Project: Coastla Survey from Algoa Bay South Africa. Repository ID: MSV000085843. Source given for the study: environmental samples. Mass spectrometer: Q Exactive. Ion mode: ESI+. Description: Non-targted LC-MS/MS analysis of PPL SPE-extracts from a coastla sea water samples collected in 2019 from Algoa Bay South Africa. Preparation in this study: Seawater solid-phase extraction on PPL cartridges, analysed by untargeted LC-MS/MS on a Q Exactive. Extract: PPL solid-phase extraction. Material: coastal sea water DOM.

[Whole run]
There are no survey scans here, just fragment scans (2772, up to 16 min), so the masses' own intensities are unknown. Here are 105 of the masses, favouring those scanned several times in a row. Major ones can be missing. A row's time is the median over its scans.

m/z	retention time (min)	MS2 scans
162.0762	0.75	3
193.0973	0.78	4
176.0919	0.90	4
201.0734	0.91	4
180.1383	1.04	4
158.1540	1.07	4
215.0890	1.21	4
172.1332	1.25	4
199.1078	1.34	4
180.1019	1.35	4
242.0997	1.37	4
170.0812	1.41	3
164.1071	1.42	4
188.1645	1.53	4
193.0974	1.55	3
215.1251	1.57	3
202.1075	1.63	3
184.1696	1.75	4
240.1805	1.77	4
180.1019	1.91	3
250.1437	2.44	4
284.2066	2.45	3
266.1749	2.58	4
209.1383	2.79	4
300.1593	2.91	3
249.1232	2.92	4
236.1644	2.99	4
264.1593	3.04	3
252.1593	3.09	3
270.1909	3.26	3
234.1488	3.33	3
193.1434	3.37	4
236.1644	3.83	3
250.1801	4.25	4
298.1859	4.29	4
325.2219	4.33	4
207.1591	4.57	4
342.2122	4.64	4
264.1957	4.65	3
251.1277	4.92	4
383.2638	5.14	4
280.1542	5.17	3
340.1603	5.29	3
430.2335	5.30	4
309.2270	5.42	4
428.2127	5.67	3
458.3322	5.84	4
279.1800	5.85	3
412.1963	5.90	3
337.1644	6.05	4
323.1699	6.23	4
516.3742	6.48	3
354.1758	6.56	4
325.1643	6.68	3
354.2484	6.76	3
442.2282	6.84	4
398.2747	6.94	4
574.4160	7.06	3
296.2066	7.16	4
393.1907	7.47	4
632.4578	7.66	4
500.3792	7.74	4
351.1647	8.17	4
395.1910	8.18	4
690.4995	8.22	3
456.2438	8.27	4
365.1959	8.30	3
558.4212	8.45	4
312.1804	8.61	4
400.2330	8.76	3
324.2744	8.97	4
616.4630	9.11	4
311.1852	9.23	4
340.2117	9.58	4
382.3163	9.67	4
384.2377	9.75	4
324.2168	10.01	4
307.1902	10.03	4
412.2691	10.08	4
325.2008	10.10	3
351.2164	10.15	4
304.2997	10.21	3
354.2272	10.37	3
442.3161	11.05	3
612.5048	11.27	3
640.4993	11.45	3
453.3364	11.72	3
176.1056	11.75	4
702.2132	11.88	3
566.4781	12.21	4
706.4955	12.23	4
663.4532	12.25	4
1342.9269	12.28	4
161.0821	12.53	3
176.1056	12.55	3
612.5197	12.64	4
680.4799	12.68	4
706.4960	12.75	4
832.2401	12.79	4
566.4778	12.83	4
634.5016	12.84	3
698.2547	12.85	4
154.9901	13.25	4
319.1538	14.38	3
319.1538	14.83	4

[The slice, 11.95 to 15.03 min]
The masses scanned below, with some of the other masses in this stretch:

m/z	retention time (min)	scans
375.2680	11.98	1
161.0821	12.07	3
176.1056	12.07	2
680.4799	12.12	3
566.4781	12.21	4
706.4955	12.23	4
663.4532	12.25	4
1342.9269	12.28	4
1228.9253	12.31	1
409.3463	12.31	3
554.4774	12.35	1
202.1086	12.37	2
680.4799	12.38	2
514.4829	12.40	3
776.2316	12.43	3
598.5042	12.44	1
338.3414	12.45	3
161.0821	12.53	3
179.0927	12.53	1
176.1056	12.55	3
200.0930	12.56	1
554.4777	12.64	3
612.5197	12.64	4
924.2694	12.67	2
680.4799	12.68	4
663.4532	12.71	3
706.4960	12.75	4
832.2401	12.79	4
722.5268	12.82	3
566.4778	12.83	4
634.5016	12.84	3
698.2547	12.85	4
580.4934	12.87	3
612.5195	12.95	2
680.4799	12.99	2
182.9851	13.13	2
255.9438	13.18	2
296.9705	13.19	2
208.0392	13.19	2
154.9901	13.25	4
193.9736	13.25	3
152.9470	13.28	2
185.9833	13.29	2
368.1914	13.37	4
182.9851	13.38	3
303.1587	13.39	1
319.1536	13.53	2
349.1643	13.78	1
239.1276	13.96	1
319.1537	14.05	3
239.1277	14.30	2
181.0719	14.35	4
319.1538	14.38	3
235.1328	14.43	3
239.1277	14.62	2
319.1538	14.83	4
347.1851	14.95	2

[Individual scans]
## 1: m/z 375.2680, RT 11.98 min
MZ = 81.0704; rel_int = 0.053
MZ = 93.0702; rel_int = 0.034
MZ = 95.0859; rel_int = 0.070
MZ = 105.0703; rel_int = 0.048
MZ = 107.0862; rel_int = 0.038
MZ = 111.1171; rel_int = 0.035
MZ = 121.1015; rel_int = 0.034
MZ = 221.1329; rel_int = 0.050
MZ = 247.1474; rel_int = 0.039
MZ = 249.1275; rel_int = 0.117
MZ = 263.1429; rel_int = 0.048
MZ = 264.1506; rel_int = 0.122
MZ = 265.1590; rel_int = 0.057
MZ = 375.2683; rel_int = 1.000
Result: Tentative composition C27H35O+. A better scan would help confirm this.
Fragment ions: 375.2683: C27H35O+ (precursor) | 265.1590: C19H21O+ | 264.1506: C19H20O+• | 263.1429: C19H19O+ | 249.1275: C18H17O+ | 247.1474: C19H19+ | 221.1329: C17H17+ | 111.1171: C8H15+ | 107.0862: C8H11+ | 105.0703: C8H9+ | 95.0859: C7H11+ | 93.0702: C7H9+ | 81.0704: C6H9+

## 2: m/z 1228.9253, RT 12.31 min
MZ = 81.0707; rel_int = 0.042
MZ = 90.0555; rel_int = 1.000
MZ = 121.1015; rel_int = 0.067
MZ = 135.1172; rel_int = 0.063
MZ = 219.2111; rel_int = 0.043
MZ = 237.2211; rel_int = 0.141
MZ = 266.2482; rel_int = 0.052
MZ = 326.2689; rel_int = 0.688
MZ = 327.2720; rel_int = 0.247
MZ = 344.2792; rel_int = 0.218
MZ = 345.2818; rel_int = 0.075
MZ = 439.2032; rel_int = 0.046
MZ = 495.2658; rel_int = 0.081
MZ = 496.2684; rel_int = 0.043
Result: Fragments with one fitting formula: 135.1172 C10H15+. No confident formula. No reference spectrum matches.

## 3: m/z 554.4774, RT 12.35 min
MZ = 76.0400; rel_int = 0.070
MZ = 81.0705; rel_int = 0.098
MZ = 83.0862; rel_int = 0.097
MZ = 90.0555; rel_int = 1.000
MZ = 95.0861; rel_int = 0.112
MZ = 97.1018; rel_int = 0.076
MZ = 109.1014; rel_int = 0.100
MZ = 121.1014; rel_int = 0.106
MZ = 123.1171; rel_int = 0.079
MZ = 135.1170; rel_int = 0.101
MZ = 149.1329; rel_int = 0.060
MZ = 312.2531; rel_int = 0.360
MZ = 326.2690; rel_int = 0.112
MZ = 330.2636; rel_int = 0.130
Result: C33H64NO5+; most likely C33H63NO5 as [M+H]+. No structure assigned. Class: Carboxylic acids and derivatives.
Structure candidates for C33H63NO5 [M+H]+, most likely first: COC(=O)CNC(=O)CC(CCCCCCCCCC(C)C)OC(=O)CCCCCCCCCCCC(C)C (in silico): 0.21 | something else: 0.79
Fragment ions: 330.2636: C18H36NO4+ | 326.2690: C19H36NO3+ | 312.2531: C18H34NO3+ | 149.1329: C11H17+ | 135.1170: C10H15+ | 123.1171: C9H15+ | 109.1014: C8H13+ | 97.1018: C7H13+ | 95.0861: C7H11+ | 90.0555: C3H8NO2+ | 83.0862: C6H11+ | 81.0705: C6H9+ | 76.0400: C2H6NO2+

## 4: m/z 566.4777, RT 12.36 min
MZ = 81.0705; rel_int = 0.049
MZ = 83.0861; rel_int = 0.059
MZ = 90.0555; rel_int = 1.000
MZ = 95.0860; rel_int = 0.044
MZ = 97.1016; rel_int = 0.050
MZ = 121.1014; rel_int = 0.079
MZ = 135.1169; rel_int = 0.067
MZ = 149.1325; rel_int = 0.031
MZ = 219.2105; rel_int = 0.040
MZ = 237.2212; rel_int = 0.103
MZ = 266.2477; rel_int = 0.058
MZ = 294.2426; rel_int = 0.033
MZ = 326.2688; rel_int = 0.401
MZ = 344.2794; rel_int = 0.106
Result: The ion is C34H64NO5+.
Fragment ions: 344.2794: C19H38NO4+ | 326.2688: C19H36NO3+ | 266.2477: C17H32NO+ | 237.2212: C16H29O+ | 135.1169: C10H15+ | 97.1016: C7H13+ | 95.0860: C7H11+ | 90.0555: C3H8NO2+ | 83.0861: C6H11+ | 81.0705: C6H9+

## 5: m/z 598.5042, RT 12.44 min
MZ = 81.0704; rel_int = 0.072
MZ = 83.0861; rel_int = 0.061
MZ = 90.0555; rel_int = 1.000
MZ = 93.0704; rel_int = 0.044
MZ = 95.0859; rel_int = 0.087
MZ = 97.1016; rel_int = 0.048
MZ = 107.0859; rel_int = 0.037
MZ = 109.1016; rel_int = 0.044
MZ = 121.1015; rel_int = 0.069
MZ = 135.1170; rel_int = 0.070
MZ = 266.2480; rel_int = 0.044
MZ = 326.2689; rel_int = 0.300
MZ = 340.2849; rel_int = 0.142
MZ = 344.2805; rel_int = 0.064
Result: C35H68NO6+; most likely C35H67NO6 as [M+H]+. No structure assigned. Class: Carboxylic acids and derivatives.
Fragment ions: 344.2805: C19H38NO4+ | 340.2849: C20H38NO3+ | 326.2689: C19H36NO3+ | 266.2480: C17H32NO+ | 135.1170: C10H15+ | 109.1016: C8H13+ | 97.1016: C7H13+ | 95.0859: C7H11+ | 93.0704: C7H9+ | 90.0555: C3H8NO2+ | 83.0861: C6H11+ | 81.0704: C6H9+

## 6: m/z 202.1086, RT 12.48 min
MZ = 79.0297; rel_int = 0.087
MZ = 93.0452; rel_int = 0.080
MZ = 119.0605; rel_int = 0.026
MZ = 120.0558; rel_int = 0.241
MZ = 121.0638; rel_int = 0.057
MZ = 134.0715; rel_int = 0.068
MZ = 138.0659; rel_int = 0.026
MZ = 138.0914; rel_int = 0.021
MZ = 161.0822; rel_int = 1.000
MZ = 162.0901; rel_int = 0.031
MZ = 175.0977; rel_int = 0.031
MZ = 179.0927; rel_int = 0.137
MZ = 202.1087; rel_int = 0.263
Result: The ion is C10H12N5+.
Fragment ions: 202.1087: C10H12N5+ (precursor) | 161.0822: C8H9N4+ loss of C2H3N | 134.0715: C7H8N3+ loss of C3H4N2 | 120.0558: C6H6N3+ loss of C4H6N2 | 93.0452: C5H5N2+ | 79.0297: C4H3N2+

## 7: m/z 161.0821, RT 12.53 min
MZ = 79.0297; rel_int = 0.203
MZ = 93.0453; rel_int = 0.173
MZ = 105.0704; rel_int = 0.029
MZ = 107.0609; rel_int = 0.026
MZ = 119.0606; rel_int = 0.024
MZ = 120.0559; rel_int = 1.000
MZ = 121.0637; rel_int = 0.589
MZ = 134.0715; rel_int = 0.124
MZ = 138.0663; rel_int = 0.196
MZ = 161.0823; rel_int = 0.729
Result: The ion is C8H9N4+.
Fragment ions: 161.0823: C8H9N4+ (precursor) | 134.0715: C7H8N3+ loss of HCN | 121.0637: C6H7N3+• | 120.0559: C6H6N3+ loss of C2H3N | 93.0453: C5H5N2+ loss of C3H4N2 | 79.0297: C4H3N2+ loss of C4H6N2

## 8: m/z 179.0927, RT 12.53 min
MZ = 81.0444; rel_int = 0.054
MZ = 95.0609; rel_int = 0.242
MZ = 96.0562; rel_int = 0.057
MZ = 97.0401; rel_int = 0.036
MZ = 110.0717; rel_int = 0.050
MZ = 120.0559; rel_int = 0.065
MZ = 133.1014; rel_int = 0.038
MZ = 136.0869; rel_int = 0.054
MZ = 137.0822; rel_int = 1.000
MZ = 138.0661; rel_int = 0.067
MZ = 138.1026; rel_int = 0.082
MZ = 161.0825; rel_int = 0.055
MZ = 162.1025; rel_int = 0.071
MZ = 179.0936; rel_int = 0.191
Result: The ion is C8H11N4O+.
Fragment ions: 179.0936: C8H11N4O+ (precursor) | 161.0825: C8H9N4+ loss of H2O | 138.0661: C6H8N3O+ loss of C2H3N | 137.0822: C6H9N4+ loss of C2H2O | 136.0869: C7H10N3+ loss of HNCO | 120.0559: C6H6N3+ loss of C2H5NO | 110.0717: C5H8N3+ loss of C3H3NO | 96.0562: C4H6N3+ loss of C4H5NO | 95.0609: C5H7N2+ loss of C3H4N2O | 81.0444: C4H5N2+ loss of C4H6N2O

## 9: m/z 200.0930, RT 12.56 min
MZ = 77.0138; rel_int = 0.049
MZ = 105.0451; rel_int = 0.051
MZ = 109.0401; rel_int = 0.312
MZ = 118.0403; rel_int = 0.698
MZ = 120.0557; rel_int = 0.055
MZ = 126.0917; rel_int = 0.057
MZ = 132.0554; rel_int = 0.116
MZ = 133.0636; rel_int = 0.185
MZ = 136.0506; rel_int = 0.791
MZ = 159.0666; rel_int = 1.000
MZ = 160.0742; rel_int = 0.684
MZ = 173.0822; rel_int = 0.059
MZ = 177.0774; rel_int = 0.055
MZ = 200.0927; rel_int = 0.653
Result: The ion is C10H10N5+.
Fragment ions: 200.0927: C10H10N5+ (precursor) | 173.0822: C9H9N4+ loss of HCN | 160.0742: C8H8N4+• | 159.0666: C8H7N4+ loss of C2H3N | 133.0636: C7H7N3+• | 132.0554: C7H6N3+ loss of C3H4N2 | 120.0557: C6H6N3+ loss of C4H4N2 | 118.0403: C6H4N3+ loss of C4H6N2 | 105.0451: C6H5N2+ loss of C4H5N3 | 77.0138: C4HN2+

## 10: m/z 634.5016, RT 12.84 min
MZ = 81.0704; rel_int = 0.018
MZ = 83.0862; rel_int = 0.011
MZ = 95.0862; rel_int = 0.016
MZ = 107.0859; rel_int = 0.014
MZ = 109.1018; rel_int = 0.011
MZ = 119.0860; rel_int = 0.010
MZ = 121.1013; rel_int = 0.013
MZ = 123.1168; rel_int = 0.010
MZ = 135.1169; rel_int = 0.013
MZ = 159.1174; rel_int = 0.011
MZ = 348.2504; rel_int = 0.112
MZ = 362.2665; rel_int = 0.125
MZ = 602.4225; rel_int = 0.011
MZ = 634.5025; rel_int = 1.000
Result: Tentative composition C36H69NNaO6+. This ion alone may not settle the call.
Fragment ions: 634.5025: C36H69NNaO6+ (precursor) | 362.2665: C20H37NNaO3+ | 348.2504: C19H35NNaO3+ | 159.1174: C12H15+ | 135.1169: C10H15+ | 123.1168: C9H15+ | 119.0860: C9H11+ | 109.1018: C8H13+ | 107.0859: C8H11+ | 95.0862: C7H11+ | 83.0862: C6H11+ | 81.0704: C6H9+

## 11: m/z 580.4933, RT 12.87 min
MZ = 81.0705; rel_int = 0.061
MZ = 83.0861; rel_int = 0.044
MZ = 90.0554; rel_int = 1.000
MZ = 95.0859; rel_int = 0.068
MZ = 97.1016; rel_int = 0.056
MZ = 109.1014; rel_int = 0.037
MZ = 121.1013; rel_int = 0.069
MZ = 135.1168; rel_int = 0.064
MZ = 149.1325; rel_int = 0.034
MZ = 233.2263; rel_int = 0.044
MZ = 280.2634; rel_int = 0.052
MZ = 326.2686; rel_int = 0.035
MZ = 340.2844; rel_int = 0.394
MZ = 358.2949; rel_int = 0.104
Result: The ion is C35H66NO5+.
Fragment ions: 358.2949: C20H40NO4+ | 340.2844: C20H38NO3+ | 280.2634: C18H34NO+ | 233.2263: C17H29+ | 135.1168: C10H15+ | 97.1016: C7H13+ | 95.0859: C7H11+ | 90.0554: C3H8NO2+ | 83.0861: C6H11+ | 81.0705: C6H9+

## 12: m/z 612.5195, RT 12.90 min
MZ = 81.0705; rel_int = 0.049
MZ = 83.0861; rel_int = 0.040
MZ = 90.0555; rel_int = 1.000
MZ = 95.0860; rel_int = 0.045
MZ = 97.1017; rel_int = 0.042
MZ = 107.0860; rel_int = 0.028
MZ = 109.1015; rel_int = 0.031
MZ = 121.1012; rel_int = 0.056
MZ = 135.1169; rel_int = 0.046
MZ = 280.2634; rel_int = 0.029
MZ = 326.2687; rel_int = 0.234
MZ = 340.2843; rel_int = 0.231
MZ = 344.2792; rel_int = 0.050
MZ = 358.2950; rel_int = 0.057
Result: Tentative composition C36H70NO6+.
Fragment ions: 358.2950: C20H40NO4+ | 344.2792: C19H38NO4+ | 340.2843: C20H38NO3+ | 326.2687: C19H36NO3+ | 135.1169: C10H15+ | 97.1017: C7H13+ | 95.0860: C7H11+ | 90.0555: C3H8NO2+ | 83.0861: C6H11+ | 81.0705: C6H9+

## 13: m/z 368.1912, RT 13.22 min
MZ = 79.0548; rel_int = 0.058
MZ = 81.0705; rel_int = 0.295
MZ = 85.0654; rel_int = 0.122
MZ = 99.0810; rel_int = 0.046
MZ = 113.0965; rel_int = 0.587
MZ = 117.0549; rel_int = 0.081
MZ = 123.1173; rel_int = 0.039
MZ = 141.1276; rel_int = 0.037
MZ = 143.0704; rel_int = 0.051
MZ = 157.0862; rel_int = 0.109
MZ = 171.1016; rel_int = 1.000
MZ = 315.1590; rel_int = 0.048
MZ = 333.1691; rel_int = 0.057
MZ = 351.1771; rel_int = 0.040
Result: C15H30NO9+; most likely C15H26O9 as [M+NH4]+. No structure assigned.
Structure candidates for C15H26O9 [M+NH4]+, most likely first: 2,2-bis(ethoxycarbonyloxymethyl)butyl ethyl carbonate, CCOC(=O)OCC(CC)(COC(=O)OCC)COC(=O)OCC: 0.14 | something else: 0.86
Fragment ions: 171.1016: C9H15O3+ | 157.0862: C8H13O3+ | 143.0704: C7H11O3+ | 117.0549: C5H9O3+ | 113.0965: C7H13O+ | 99.0810: C6H11O+ | 85.0654: C5H9O+ | 81.0705: C6H9+ | 79.0548: C6H7+

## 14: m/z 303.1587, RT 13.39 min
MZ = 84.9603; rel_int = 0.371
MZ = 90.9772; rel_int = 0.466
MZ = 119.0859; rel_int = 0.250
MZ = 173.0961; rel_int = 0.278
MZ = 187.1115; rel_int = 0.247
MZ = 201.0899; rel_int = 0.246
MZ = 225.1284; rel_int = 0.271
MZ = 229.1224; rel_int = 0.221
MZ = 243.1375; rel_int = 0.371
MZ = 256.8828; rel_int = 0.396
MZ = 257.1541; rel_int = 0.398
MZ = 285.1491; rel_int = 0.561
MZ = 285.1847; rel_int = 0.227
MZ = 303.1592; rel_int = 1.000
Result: The ion is C18H23O4+.
Fragment ions: 303.1592: C18H23O4+ (precursor) | 285.1491: C18H21O3+ loss of H2O | 257.1541: C17H21O2+ loss of CH2O2 | 243.1375: C16H19O2+ loss of C2H4O2 | 229.1224: C15H17O2+ loss of C3H6O2 | 225.1284: C16H17O+ loss of C2H6O3 | 187.1115: C13H15O+ | 173.0961: C12H13O+ | 119.0859: C9H11+

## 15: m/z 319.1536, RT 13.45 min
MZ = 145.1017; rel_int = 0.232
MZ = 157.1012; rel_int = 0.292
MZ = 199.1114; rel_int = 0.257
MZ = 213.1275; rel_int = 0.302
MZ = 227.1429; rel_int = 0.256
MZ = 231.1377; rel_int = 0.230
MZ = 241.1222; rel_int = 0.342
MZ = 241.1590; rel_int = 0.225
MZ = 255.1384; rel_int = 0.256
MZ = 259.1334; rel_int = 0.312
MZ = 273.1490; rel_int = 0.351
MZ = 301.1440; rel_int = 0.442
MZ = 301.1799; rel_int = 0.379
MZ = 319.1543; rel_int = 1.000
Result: C18H23O5+; most likely C18H22O5 as [M+H]+. No structure assigned.
Fragment ions: 319.1543: C18H23O5+ (precursor) | 301.1440: C18H21O4+ loss of H2O | 273.1490: C17H21O3+ loss of CH2O2 | 259.1334: C16H19O3+ loss of C2H4O2 | 255.1384: C17H19O2+ loss of CH2O2 + H2O | 241.1590: C17H21O+ loss of CH2O4 | 241.1222: C16H17O2+ loss of C2H6O3 | 231.1377: C15H19O2+ loss of C3H4O3 | 227.1429: C16H19O+ loss of C2H4O4 | 213.1275: C15H17O+ | 199.1114: C14H15O+ | 157.1012: C12H13+

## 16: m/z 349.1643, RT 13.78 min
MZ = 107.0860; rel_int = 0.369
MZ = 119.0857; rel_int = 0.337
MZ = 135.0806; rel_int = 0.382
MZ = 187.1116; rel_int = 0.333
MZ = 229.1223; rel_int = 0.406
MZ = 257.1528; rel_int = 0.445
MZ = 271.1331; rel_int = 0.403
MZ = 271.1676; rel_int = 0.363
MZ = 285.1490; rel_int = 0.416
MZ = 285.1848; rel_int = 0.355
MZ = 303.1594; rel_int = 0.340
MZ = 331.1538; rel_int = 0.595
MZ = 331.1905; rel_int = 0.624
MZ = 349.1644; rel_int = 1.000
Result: C19H25O6+; most likely C19H24O6 as [M+H]+. No structure assigned.
Fragment ions: 349.1644: C19H25O6+ (precursor) | 331.1538: C19H23O5+ loss of H2O | 303.1594: C18H23O4+ loss of CH2O2 | 285.1490: C18H21O3+ loss of CH2O2 + H2O | 271.1331: C17H19O3+ loss of C2H6O3 | 229.1223: C15H17O2+ | 187.1116: C13H15O+ | 119.0857: C9H11+ | 107.0860: C8H11+

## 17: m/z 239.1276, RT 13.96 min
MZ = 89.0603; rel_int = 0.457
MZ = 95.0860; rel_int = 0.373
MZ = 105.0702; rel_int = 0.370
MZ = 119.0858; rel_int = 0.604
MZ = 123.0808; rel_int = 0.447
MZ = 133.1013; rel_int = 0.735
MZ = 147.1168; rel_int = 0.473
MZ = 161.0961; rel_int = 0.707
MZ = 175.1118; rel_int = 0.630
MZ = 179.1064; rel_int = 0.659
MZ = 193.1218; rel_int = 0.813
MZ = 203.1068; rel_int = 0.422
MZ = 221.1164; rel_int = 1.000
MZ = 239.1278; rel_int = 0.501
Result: C13H19O4+; most likely C13H18O4 as [M+H]+. No structure assigned.
Fragment ions: 239.1278: C13H19O4+ (precursor) | 221.1164: C13H17O3+ loss of H2O | 203.1068: C13H15O2+ loss of 2 H2O | 193.1218: C12H17O2+ loss of CH2O2 | 179.1064: C11H15O2+ loss of C2H4O2 | 175.1118: C12H15O+ loss of CH2O2 + H2O | 161.0961: C11H13O+ loss of C2H6O3 | 147.1168: C11H15+ loss of C2H4O4 | 123.0808: C8H11O+ | 119.0858: C9H11+ | 105.0702: C8H9+ | 95.0860: C7H11+ | 89.0603: C4H9O2+

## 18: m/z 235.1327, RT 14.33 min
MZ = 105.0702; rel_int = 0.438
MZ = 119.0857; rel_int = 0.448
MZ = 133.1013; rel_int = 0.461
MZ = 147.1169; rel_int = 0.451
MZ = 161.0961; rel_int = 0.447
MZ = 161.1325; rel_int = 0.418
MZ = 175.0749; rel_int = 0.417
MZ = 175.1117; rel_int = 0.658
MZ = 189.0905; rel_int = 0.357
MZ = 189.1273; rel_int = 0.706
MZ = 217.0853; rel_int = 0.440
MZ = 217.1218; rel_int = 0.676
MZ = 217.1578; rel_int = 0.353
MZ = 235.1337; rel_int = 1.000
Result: The ion is C14H19O3+.
Fragment ions: 235.1337: C14H19O3+ (precursor) | 217.1218: C14H17O2+ loss of H2O | 189.1273: C13H17O+ loss of CH2O2 | 189.0905: C12H13O2+ loss of C2H6O | 175.1117: C12H15O+ loss of C2H4O2 | 175.0749: C11H11O2+ loss of C3H8O | 161.1325: C12H17+ loss of C2H2O3 | 161.0961: C11H13O+ loss of C3H6O2 | 147.1169: C11H15+ loss of C3H4O3 | 119.0857: C9H11+ | 105.0702: C8H9+

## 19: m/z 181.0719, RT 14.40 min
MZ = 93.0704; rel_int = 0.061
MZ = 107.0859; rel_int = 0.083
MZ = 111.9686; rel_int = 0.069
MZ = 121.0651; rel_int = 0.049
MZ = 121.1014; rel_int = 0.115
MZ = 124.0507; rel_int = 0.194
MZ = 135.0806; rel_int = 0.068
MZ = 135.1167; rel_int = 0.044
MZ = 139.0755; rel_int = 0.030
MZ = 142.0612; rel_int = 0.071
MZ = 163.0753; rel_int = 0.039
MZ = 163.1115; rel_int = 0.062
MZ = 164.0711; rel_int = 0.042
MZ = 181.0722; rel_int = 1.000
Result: C7H9N4O2+; most likely C7H8N4O2 as [M+H]+. No structure assigned.

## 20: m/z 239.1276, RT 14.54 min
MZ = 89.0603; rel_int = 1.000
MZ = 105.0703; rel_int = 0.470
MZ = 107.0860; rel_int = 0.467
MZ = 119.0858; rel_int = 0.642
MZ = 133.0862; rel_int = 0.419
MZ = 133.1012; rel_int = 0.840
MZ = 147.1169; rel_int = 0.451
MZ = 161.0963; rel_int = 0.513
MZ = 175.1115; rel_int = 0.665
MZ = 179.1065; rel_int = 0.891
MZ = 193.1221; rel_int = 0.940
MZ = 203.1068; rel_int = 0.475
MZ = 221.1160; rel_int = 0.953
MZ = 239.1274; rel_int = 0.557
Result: C13H19O4+; most likely C13H18O4 as [M+H]+. No structure assigned.
Fragment ions: 239.1274: C13H19O4+ (precursor) | 203.1068: C13H15O2+ loss of 2 H2O | 193.1221: C12H17O2+ loss of CH2O2 | 179.1065: C11H15O2+ loss of C2H4O2 | 175.1115: C12H15O+ loss of CH2O2 + H2O | 161.0963: C11H13O+ loss of C2H6O3 | 147.1169: C11H15+ loss of C2H4O4 | 119.0858: C9H11+ | 107.0860: C8H11+ | 105.0703: C8H9+ | 89.0603: C4H9O2+

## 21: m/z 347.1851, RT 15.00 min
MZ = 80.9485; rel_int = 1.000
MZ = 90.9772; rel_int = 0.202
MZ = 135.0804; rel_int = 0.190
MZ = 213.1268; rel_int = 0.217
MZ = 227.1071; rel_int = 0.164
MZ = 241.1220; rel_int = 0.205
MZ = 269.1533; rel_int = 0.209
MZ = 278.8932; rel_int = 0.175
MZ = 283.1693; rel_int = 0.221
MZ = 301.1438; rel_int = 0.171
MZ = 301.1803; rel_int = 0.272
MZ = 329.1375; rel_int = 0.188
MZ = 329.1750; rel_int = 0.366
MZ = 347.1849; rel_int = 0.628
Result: The ion is C20H27O5+.
Fragment ions: 347.1849: C20H27O5+ (precursor) | 329.1750: C20H25O4+ loss of H2O | 301.1803: C19H25O3+ loss of CH2O2 | 301.1438: C18H21O4+ loss of C2H6O | 283.1693: C19H23O2+ loss of CH2O2 + H2O | 269.1533: C18H21O2+ loss of C2H6O3 | 241.1220: C16H17O2+ | 227.1071: C15H15O2+ | 213.1268: C15H17O+

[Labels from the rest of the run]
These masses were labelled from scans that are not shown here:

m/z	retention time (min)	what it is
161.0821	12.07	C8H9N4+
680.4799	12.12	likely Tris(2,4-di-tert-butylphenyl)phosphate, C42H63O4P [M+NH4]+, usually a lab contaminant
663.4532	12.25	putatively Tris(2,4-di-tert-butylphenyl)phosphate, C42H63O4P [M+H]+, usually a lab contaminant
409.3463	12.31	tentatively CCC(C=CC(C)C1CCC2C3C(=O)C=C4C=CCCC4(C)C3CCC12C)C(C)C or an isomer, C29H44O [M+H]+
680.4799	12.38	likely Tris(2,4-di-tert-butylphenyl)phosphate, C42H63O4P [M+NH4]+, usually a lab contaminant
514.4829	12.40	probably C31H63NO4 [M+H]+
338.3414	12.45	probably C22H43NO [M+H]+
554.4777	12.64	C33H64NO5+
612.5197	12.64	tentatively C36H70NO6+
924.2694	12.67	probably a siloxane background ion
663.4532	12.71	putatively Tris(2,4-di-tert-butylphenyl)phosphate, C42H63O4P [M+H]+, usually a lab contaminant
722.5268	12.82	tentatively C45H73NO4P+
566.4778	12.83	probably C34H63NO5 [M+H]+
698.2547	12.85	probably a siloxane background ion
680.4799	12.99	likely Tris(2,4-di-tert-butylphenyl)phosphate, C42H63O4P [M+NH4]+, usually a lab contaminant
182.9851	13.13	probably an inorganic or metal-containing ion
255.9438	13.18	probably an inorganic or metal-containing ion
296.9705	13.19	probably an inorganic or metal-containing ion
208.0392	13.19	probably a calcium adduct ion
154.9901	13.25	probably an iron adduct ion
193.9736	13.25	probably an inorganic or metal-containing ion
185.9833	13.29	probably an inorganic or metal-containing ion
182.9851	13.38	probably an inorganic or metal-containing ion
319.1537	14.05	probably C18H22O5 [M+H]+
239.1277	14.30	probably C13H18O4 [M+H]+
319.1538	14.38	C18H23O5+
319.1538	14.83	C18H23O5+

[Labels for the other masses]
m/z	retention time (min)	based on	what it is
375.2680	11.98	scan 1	tentatively C27H35O+
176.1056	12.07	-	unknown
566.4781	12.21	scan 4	C34H64NO5+
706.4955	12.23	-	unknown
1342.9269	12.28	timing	probably [2M+NH4]+ of the molecule that gives 663.4532 (putatively Tris(2,4-di-tert-butylphenyl)phosphate), usually a lab contaminant
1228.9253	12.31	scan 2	unknown
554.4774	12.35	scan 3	probably C33H63NO5 [M+H]+
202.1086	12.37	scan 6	C10H12N5+
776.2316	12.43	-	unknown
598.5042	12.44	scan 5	probably C35H67NO6 [M+H]+
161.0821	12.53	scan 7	C8H9N4+
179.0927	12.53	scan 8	C8H11N4O+
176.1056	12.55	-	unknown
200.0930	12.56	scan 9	C10H10N5+
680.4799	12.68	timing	probably [M+NH4]+ of the molecule that gives 663.4532 (putatively Tris(2,4-di-tert-butylphenyl)phosphate), usually a lab contaminant
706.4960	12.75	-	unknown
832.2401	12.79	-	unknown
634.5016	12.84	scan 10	tentatively C36H69NNaO6+
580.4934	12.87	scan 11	C35H66NO5+
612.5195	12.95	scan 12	tentatively C36H70NO6+
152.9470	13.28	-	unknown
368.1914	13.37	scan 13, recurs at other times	probably C15H26O9 [M+NH4]+ (perhaps background, or a peak's tail)
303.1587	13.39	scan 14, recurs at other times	C18H23O4+ (perhaps background, or a peak's tail)
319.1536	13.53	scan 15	probably C18H22O5 [M+H]+
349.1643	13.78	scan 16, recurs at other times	probably C19H24O6 [M+H]+ (perhaps background, or a peak's tail)
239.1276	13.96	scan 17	probably C13H18O4 [M+H]+
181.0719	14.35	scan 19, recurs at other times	probably C7H8N4O2 [M+H]+ (perhaps background, or a peak's tail)
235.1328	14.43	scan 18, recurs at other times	C14H19O3+ (perhaps background, or a peak's tail)
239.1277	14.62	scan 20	probably C13H18O4 [M+H]+
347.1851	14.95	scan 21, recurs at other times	C20H27O5+ (perhaps background, or a peak's tail)

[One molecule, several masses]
- At 12.25 min, 2 masses probably come from one molecule, putatively Tris(2,4-di-tert-butylphenyl)phosphate (C42H63O4P), usually a lab contaminant: 663.4532 [M+H]+ and 1342.9269 [2M+NH4]+.
- At 12.71 min, 2 masses probably come from one molecule, putatively Tris(2,4-di-tert-butylphenyl)phosphate (C42H63O4P), usually a lab contaminant: 663.4532 [M+H]+ and 680.4799 [M+NH4]+.